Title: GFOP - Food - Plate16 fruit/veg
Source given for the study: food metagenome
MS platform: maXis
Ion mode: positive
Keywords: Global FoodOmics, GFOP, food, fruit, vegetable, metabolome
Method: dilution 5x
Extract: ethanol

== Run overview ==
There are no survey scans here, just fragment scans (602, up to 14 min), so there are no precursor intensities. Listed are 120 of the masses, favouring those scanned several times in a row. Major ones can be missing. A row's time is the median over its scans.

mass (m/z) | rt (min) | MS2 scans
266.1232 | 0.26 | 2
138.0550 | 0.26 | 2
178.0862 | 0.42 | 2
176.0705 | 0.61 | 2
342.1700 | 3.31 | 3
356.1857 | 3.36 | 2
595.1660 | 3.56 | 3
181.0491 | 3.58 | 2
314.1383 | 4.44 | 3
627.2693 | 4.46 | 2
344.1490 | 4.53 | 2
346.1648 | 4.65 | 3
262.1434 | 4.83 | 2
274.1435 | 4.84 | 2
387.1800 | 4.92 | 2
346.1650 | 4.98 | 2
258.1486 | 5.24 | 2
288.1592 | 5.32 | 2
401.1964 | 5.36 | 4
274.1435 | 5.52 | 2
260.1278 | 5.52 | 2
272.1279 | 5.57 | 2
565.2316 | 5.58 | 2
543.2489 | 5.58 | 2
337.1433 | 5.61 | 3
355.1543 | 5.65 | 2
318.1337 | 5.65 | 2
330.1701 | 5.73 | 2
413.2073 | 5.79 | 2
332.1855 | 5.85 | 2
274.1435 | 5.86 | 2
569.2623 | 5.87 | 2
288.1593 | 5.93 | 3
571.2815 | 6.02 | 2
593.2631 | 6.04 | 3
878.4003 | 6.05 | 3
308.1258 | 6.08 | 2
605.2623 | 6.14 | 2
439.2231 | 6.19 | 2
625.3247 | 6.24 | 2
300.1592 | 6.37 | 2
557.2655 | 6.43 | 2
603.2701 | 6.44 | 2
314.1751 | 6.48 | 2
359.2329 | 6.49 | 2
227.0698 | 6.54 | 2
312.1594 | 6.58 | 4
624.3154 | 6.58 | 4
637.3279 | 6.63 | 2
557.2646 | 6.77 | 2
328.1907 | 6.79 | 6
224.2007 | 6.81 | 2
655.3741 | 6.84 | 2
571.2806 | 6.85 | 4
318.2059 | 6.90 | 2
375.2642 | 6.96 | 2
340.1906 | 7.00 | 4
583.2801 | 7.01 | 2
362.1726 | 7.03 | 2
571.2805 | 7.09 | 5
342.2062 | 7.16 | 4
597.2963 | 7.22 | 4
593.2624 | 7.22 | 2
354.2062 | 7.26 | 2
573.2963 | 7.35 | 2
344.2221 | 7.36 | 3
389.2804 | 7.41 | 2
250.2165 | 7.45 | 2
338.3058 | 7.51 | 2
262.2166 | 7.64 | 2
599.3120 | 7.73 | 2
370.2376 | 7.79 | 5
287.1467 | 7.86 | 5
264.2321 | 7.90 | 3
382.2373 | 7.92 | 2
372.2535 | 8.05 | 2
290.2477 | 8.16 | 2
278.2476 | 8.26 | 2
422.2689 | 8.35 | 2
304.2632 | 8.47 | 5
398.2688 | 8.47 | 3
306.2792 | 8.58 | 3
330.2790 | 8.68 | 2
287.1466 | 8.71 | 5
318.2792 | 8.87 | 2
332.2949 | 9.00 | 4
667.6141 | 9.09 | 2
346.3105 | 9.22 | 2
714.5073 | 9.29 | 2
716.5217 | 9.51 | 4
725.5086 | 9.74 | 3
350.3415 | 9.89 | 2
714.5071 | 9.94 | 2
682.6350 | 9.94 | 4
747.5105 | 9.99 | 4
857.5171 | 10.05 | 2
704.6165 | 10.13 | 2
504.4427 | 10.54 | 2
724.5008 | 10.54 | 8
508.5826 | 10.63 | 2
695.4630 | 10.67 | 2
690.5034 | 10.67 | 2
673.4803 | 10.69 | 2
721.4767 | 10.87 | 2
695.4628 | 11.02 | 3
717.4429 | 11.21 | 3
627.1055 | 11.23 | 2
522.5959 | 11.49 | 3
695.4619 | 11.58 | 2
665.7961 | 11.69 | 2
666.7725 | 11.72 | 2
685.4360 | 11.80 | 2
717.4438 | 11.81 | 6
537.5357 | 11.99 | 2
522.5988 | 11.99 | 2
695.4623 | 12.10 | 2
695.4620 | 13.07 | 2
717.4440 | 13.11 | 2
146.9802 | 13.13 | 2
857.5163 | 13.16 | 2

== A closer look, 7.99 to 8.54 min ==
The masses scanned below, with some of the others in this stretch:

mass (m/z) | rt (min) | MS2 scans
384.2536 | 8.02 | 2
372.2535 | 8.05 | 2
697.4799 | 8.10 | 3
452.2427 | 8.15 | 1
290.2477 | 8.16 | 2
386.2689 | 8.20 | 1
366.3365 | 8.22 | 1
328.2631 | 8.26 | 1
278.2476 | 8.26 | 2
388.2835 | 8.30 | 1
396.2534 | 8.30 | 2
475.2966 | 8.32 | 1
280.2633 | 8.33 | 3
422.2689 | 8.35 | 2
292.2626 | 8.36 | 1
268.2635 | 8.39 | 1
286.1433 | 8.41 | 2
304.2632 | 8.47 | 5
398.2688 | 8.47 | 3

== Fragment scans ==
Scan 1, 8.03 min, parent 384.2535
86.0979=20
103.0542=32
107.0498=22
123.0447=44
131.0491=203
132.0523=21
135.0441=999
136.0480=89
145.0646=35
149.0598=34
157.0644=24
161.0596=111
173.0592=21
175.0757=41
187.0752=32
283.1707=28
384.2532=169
C24H33NO3, seen as [M+H]+. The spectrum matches guineensine, CC(C)CNC(=O)C=CC=CCCCCCCC=Cc1ccc2c(c1)OCO2 (MSI level 2). Chain, branch and double-bond positions are not determined.
Annotated peaks:
  384.2532 = C24H34NO3+ (precursor)
  187.0752 = C12H11O2+
  175.0757 = C11H11O2+
  173.0592 = C11H9O2+
  161.0596 = C10H9O2+
  157.0644 = C11H9O+
  149.0598 = C9H9O2+
  145.0646 = C10H9O+
  135.0441 = C8H7O2+
  131.0491 = C9H7O+
  123.0447 = C7H7O2+
  107.0498 = C7H7O+
  103.0542 = C8H7+

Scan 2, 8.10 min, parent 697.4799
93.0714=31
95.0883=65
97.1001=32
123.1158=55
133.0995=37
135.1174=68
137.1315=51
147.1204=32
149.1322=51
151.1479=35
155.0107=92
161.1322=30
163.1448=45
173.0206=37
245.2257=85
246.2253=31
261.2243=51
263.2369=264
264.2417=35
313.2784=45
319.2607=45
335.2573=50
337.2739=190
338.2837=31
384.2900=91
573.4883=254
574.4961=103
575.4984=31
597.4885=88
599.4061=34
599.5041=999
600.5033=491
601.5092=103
C39H70O8P+; most likely C39H69O8P as [M+H]+. No structure assigned. Class: Glycerophospholipids.
Annotated peaks:
  599.5041 = C39H67O4+ loss of H3PO4
  597.4885 = C39H65O4+
  574.4961 = C37H66O4+•
  573.4883 = C37H65O4+
  337.2739 = C21H37O3+
  335.2573 = C21H35O3+
  263.2369 = C18H31O+
  245.2257 = C18H29+
  155.0107 = C3H8O5P+
  149.1322 = C11H17+
  137.1315 = C10H17+
  135.1174 = C10H15+

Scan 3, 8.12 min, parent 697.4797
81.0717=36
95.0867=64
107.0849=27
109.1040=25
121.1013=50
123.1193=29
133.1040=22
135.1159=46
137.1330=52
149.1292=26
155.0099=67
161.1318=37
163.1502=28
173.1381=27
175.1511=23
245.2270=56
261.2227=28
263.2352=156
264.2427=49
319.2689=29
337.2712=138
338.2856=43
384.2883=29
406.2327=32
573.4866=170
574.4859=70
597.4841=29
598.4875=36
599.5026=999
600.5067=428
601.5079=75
Losses from the precursor: H3PO4 to 599.5026. Low-mass fragments fit 137.1330 C10H17+, 121.1013 C9H13+. No formula scored well. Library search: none.

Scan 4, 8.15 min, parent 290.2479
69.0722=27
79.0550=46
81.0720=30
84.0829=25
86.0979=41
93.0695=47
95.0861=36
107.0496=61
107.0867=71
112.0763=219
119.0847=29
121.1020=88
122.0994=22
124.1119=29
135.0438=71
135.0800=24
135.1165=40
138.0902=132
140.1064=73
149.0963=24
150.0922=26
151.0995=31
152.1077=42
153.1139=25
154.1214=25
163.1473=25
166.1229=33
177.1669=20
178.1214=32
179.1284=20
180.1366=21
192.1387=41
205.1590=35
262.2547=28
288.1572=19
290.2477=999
Likely the lipid FA 14:3 amide of piperidine (C19H31NO, [M+H]+).
Annotated peaks:
  290.2477 = C19H32NO+ (precursor)
  205.1590 = C14H21O+ loss of C5H11N
  192.1387 = C12H18NO+ loss of C7H14
  166.1229 = C10H16NO+
  163.1473 = C12H19+
  152.1077 = C9H14NO+
  151.0995 = C9H13NO+•
  150.0922 = C9H12NO+
  149.0963 = C10H13O+
  140.1064 = C8H14NO+
  135.1165 = C10H15+
  135.0800 = C9H11O+
  124.1119 = C8H14N+
  121.1020 = C9H13+
  119.0847 = C9H11+
  112.0763 = C6H10NO+
  107.0496 = C7H7O+
  95.0861 = C7H11+
  93.0695 = C7H9+
  79.0550 = C6H7+

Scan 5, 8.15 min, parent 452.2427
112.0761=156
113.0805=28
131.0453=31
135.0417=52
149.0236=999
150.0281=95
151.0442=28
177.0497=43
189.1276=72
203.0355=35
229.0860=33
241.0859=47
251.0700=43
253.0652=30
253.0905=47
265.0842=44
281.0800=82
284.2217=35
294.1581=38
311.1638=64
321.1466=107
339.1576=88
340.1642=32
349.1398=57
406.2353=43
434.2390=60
The ion is C27H34NO5+.
Annotated peaks:
  339.1576 = C21H23O4+
  311.1638 = C20H23O3+
  281.0800 = C17H13O4+
  251.0700 = C16H11O3+
  241.0859 = C15H13O3+
  189.1276 = C13H17O+
  149.0236 = C8H5O3+
  112.0761 = C6H10NO+

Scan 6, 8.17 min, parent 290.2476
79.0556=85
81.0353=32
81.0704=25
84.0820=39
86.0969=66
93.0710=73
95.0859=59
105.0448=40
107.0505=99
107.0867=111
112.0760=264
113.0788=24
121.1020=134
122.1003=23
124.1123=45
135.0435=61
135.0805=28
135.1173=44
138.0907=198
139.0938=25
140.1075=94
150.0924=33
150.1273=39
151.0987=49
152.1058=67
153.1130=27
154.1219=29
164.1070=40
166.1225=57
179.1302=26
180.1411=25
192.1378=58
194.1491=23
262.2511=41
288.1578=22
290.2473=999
Likely the lipid FA 14:3 amide of piperidine (C19H31NO, [M+H]+).
Annotated peaks:
  290.2473 = C19H32NO+ (precursor)
  192.1378 = C12H18NO+ loss of C7H14
  166.1225 = C10H16NO+
  164.1070 = C10H14NO+
  154.1219 = C9H16NO+
  151.0987 = C9H13NO+•
  150.1273 = C10H16N+
  140.1075 = C8H14NO+
  138.0907 = C8H12NO+
  135.1173 = C10H15+
  135.0805 = C9H11O+
  124.1123 = C8H14N+
  121.1020 = C9H13+
  112.0760 = C6H10NO+
  95.0859 = C7H11+
  86.0969 = C5H12N+
  81.0704 = C6H9+

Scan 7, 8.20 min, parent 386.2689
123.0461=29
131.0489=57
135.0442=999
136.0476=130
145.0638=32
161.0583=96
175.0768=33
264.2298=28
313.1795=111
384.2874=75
The ion is C24H36NO3+.
Annotated peaks:
  313.1795 = C20H25O3+ loss of C4H11N
  135.0442 = C8H7O2+
  131.0489 = C9H7O+

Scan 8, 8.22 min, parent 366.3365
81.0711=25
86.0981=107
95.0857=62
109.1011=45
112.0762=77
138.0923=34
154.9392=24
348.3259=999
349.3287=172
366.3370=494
Losses from the precursor: H2O to 348.3259. Candidate ion formulas, none certain: C23H44NO2+, score 0.94. If right, neutral C23H43NO2, [M+H]+. If C23H44NO2+: assigned product ions: 348.3259 C23H42NO+, 112.0762 C6H10NO+, 109.1011 C8H13+, 95.0857 C7H11+. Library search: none.

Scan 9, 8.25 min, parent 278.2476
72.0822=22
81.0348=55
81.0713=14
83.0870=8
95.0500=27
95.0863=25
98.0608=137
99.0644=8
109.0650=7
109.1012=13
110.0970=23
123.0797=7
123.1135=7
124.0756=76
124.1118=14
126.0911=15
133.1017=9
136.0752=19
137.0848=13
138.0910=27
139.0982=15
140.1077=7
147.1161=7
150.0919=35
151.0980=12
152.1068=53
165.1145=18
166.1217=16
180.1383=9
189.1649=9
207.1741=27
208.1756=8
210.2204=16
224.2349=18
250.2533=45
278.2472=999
A weak lead: FA 14:2 amide of pyrrolidine, C18H31NO, [M+H]+.
Annotated peaks:
  278.2472 = C18H32NO+ (precursor)
  250.2533 = C17H32N+ loss of CO
  207.1741 = C14H23O+ loss of C4H9N
  180.1383 = C11H18NO+ loss of C7H14
  166.1217 = C10H16NO+
  165.1145 = C10H15NO+•
  152.1068 = C9H14NO+
  150.0919 = C9H12NO+
  147.1161 = C11H15+
  140.1077 = C8H14NO+
  138.0910 = C8H12NO+
  136.0752 = C8H10NO+
  133.1017 = C10H13+
  126.0911 = C7H12NO+
  124.1118 = C8H14N+
  124.0756 = C7H10NO+
  123.0797 = C8H11O+
  110.0970 = C7H12N+
  109.1012 = C8H13+
  109.0650 = C7H9O+
  98.0608 = C5H8NO+
  95.0863 = C7H11+
  95.0500 = C6H7O+

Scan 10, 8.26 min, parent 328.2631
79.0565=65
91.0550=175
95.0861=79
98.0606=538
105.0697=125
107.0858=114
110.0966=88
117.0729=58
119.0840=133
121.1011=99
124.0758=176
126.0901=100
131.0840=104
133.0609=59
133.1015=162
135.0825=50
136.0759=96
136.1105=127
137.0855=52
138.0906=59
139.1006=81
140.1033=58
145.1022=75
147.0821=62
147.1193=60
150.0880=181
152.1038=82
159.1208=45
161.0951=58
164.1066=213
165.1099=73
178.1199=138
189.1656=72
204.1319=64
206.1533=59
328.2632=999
Low-mass fragments fit 136.0759 C8H10NO+, 133.1015 C10H13+, 124.0758 C7H10NO+, 121.1011 C9H13+, 110.0966 C7H12N+, 107.0858 C8H11+, 105.0697 C8H9+, 98.0606 C5H8NO+, 95.0861 C7H11+. Often a marker: 136.0759 (tyrosine immonium); isomers are possible. No formula scored well. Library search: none.

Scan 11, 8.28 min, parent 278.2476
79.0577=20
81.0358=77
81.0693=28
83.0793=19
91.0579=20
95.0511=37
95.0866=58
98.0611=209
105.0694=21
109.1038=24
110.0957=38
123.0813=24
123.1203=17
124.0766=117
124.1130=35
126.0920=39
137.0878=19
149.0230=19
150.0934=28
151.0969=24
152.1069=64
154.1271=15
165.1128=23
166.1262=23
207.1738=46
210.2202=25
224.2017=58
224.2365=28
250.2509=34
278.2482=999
Tentative composition C18H32NO+. The call may need more than this one scan.

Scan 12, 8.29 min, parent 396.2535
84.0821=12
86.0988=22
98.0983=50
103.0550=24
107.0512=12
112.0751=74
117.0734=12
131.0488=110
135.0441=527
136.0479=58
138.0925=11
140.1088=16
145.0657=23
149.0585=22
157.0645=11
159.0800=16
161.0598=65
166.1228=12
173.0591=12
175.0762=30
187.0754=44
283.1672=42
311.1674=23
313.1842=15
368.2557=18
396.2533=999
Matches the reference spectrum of Piperchabamide c. Formula C25H33NO3, ion [M+H]+, structure C(CC=Cc1ccc2c(c1)OCO2)CCCCC=CC=CC(=O)N1CCCCC1. Chain isomers are possible.
Annotated peaks:
  396.2533 = C25H34NO3+ (precursor)
  187.0754 = C12H11O2+
  175.0762 = C11H11O2+
  173.0591 = C11H9O2+
  166.1228 = C10H16NO+
  161.0598 = C10H9O2+
  157.0645 = C11H9O+
  145.0657 = C10H9O+
  135.0441 = C8H7O2+
  131.0488 = C9H7O+
  112.0751 = C6H10NO+
  103.0550 = C8H7+

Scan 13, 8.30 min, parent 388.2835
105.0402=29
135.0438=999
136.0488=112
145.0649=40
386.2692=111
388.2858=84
Tentative composition C24H38NO3+.
Annotated peaks:
  388.2858 = C24H38NO3+ (precursor)
  135.0438 = C8H7O2+

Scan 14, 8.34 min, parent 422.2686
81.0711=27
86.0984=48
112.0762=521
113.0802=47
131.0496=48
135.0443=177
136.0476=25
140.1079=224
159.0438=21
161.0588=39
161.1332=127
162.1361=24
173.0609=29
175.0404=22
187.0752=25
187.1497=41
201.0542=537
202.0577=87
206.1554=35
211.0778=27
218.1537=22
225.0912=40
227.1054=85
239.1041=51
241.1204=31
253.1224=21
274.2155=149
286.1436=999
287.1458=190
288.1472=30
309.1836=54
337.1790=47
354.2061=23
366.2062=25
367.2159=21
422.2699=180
Tentative composition C27H36NO3+.
Annotated peaks:
  422.2699 = C27H36NO3+ (precursor)
  337.1790 = C22H25O3+ loss of C5H11N
  309.1836 = C21H25O2+
  286.1436 = C17H20NO3+
  274.2155 = C18H28NO+
  225.0912 = C15H13O2+
  201.0542 = C12H9O3+
  161.1332 = C12H17+
  140.1079 = C8H14NO+
  135.0443 = C8H7O2+
  131.0496 = C9H7O+
  112.0762 = C6H10NO+

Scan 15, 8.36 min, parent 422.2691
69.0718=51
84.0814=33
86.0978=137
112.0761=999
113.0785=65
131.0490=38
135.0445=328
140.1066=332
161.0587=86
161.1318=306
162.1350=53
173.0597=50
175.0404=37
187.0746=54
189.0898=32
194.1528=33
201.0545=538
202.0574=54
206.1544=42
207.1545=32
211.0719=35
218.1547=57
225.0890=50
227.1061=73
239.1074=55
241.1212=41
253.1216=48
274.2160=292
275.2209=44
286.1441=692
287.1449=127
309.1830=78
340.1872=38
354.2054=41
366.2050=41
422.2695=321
Tentative composition C27H36NO3+.
Annotated peaks:
  422.2695 = C27H36NO3+ (precursor)
  366.2050 = C23H28NO3+ loss of C4H8
  354.2054 = C22H28NO3+ loss of C5H8
  286.1441 = C17H20NO3+
  274.2160 = C18H28NO+
  253.1216 = C17H17O2+
  241.1212 = C16H17O2+
  239.1074 = C16H15O2+
  227.1061 = C15H15O2+
  218.1547 = C14H20NO+
  206.1544 = C13H20NO+
  201.0545 = C12H9O3+
  187.0746 = C12H11O2+
  173.0597 = C11H9O2+
  161.1318 = C12H17+
  161.0587 = C10H9O2+
  140.1066 = C8H14NO+
  135.0445 = C8H7O2+
  112.0761 = C6H10NO+

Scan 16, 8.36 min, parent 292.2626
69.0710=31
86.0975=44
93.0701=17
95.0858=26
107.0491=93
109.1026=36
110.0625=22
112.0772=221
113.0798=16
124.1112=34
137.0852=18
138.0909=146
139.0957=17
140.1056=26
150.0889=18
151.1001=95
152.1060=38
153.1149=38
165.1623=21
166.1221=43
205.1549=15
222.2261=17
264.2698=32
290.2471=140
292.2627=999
Low-mass fragments fit 107.0491 C7H7O+, 95.0858 C7H11+, 93.0701 C7H9+. No formula scored well. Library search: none.

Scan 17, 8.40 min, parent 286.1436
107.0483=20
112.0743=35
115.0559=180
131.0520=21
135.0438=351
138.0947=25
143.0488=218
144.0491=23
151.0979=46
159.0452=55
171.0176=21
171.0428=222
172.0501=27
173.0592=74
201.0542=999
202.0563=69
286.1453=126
Tentative composition C17H20NO3+. The call may need more than this one scan.
Annotated peaks:
  286.1453 = C17H20NO3+ (precursor)
  201.0542 = C12H9O3+ loss of C5H11N
  173.0592 = C11H9O2+
  143.0488 = C10H7O+
  135.0438 = C8H7O2+

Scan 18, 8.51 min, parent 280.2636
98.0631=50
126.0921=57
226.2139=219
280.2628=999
C18H34NO+; most likely C18H33NO as [M+H]+. No structure assigned.

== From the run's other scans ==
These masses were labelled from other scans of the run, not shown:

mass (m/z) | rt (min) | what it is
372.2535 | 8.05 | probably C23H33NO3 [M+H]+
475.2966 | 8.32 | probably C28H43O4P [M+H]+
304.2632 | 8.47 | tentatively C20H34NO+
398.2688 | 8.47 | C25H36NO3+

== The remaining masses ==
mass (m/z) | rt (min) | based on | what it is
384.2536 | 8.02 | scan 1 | putatively guineensine or an isomer, C24H33NO3 [M+H]+
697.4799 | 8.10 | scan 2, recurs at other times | probably C39H69O8P [M+H]+ (perhaps background, or a peak's tail)
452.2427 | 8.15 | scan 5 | C27H34NO5+
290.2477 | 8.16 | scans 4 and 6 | likely FA 14:3 amide of piperidine, C19H31NO [M+H]+
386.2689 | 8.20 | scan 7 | C24H36NO3+
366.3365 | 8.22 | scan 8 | unknown
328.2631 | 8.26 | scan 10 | unknown
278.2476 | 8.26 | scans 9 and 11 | tentatively FA 14:2 amide of pyrrolidine, C18H31NO [M+H]+
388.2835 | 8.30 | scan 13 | tentatively C24H38NO3+
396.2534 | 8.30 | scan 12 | putatively Piperchabamide c or an isomer, C25H33NO3 [M+H]+
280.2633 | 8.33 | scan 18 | probably C18H33NO [M+H]+
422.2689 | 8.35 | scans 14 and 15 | tentatively C27H36NO3+
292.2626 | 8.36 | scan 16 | unknown
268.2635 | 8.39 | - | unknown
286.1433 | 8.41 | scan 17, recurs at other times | tentatively C17H20NO3+ (perhaps background, or a peak's tail)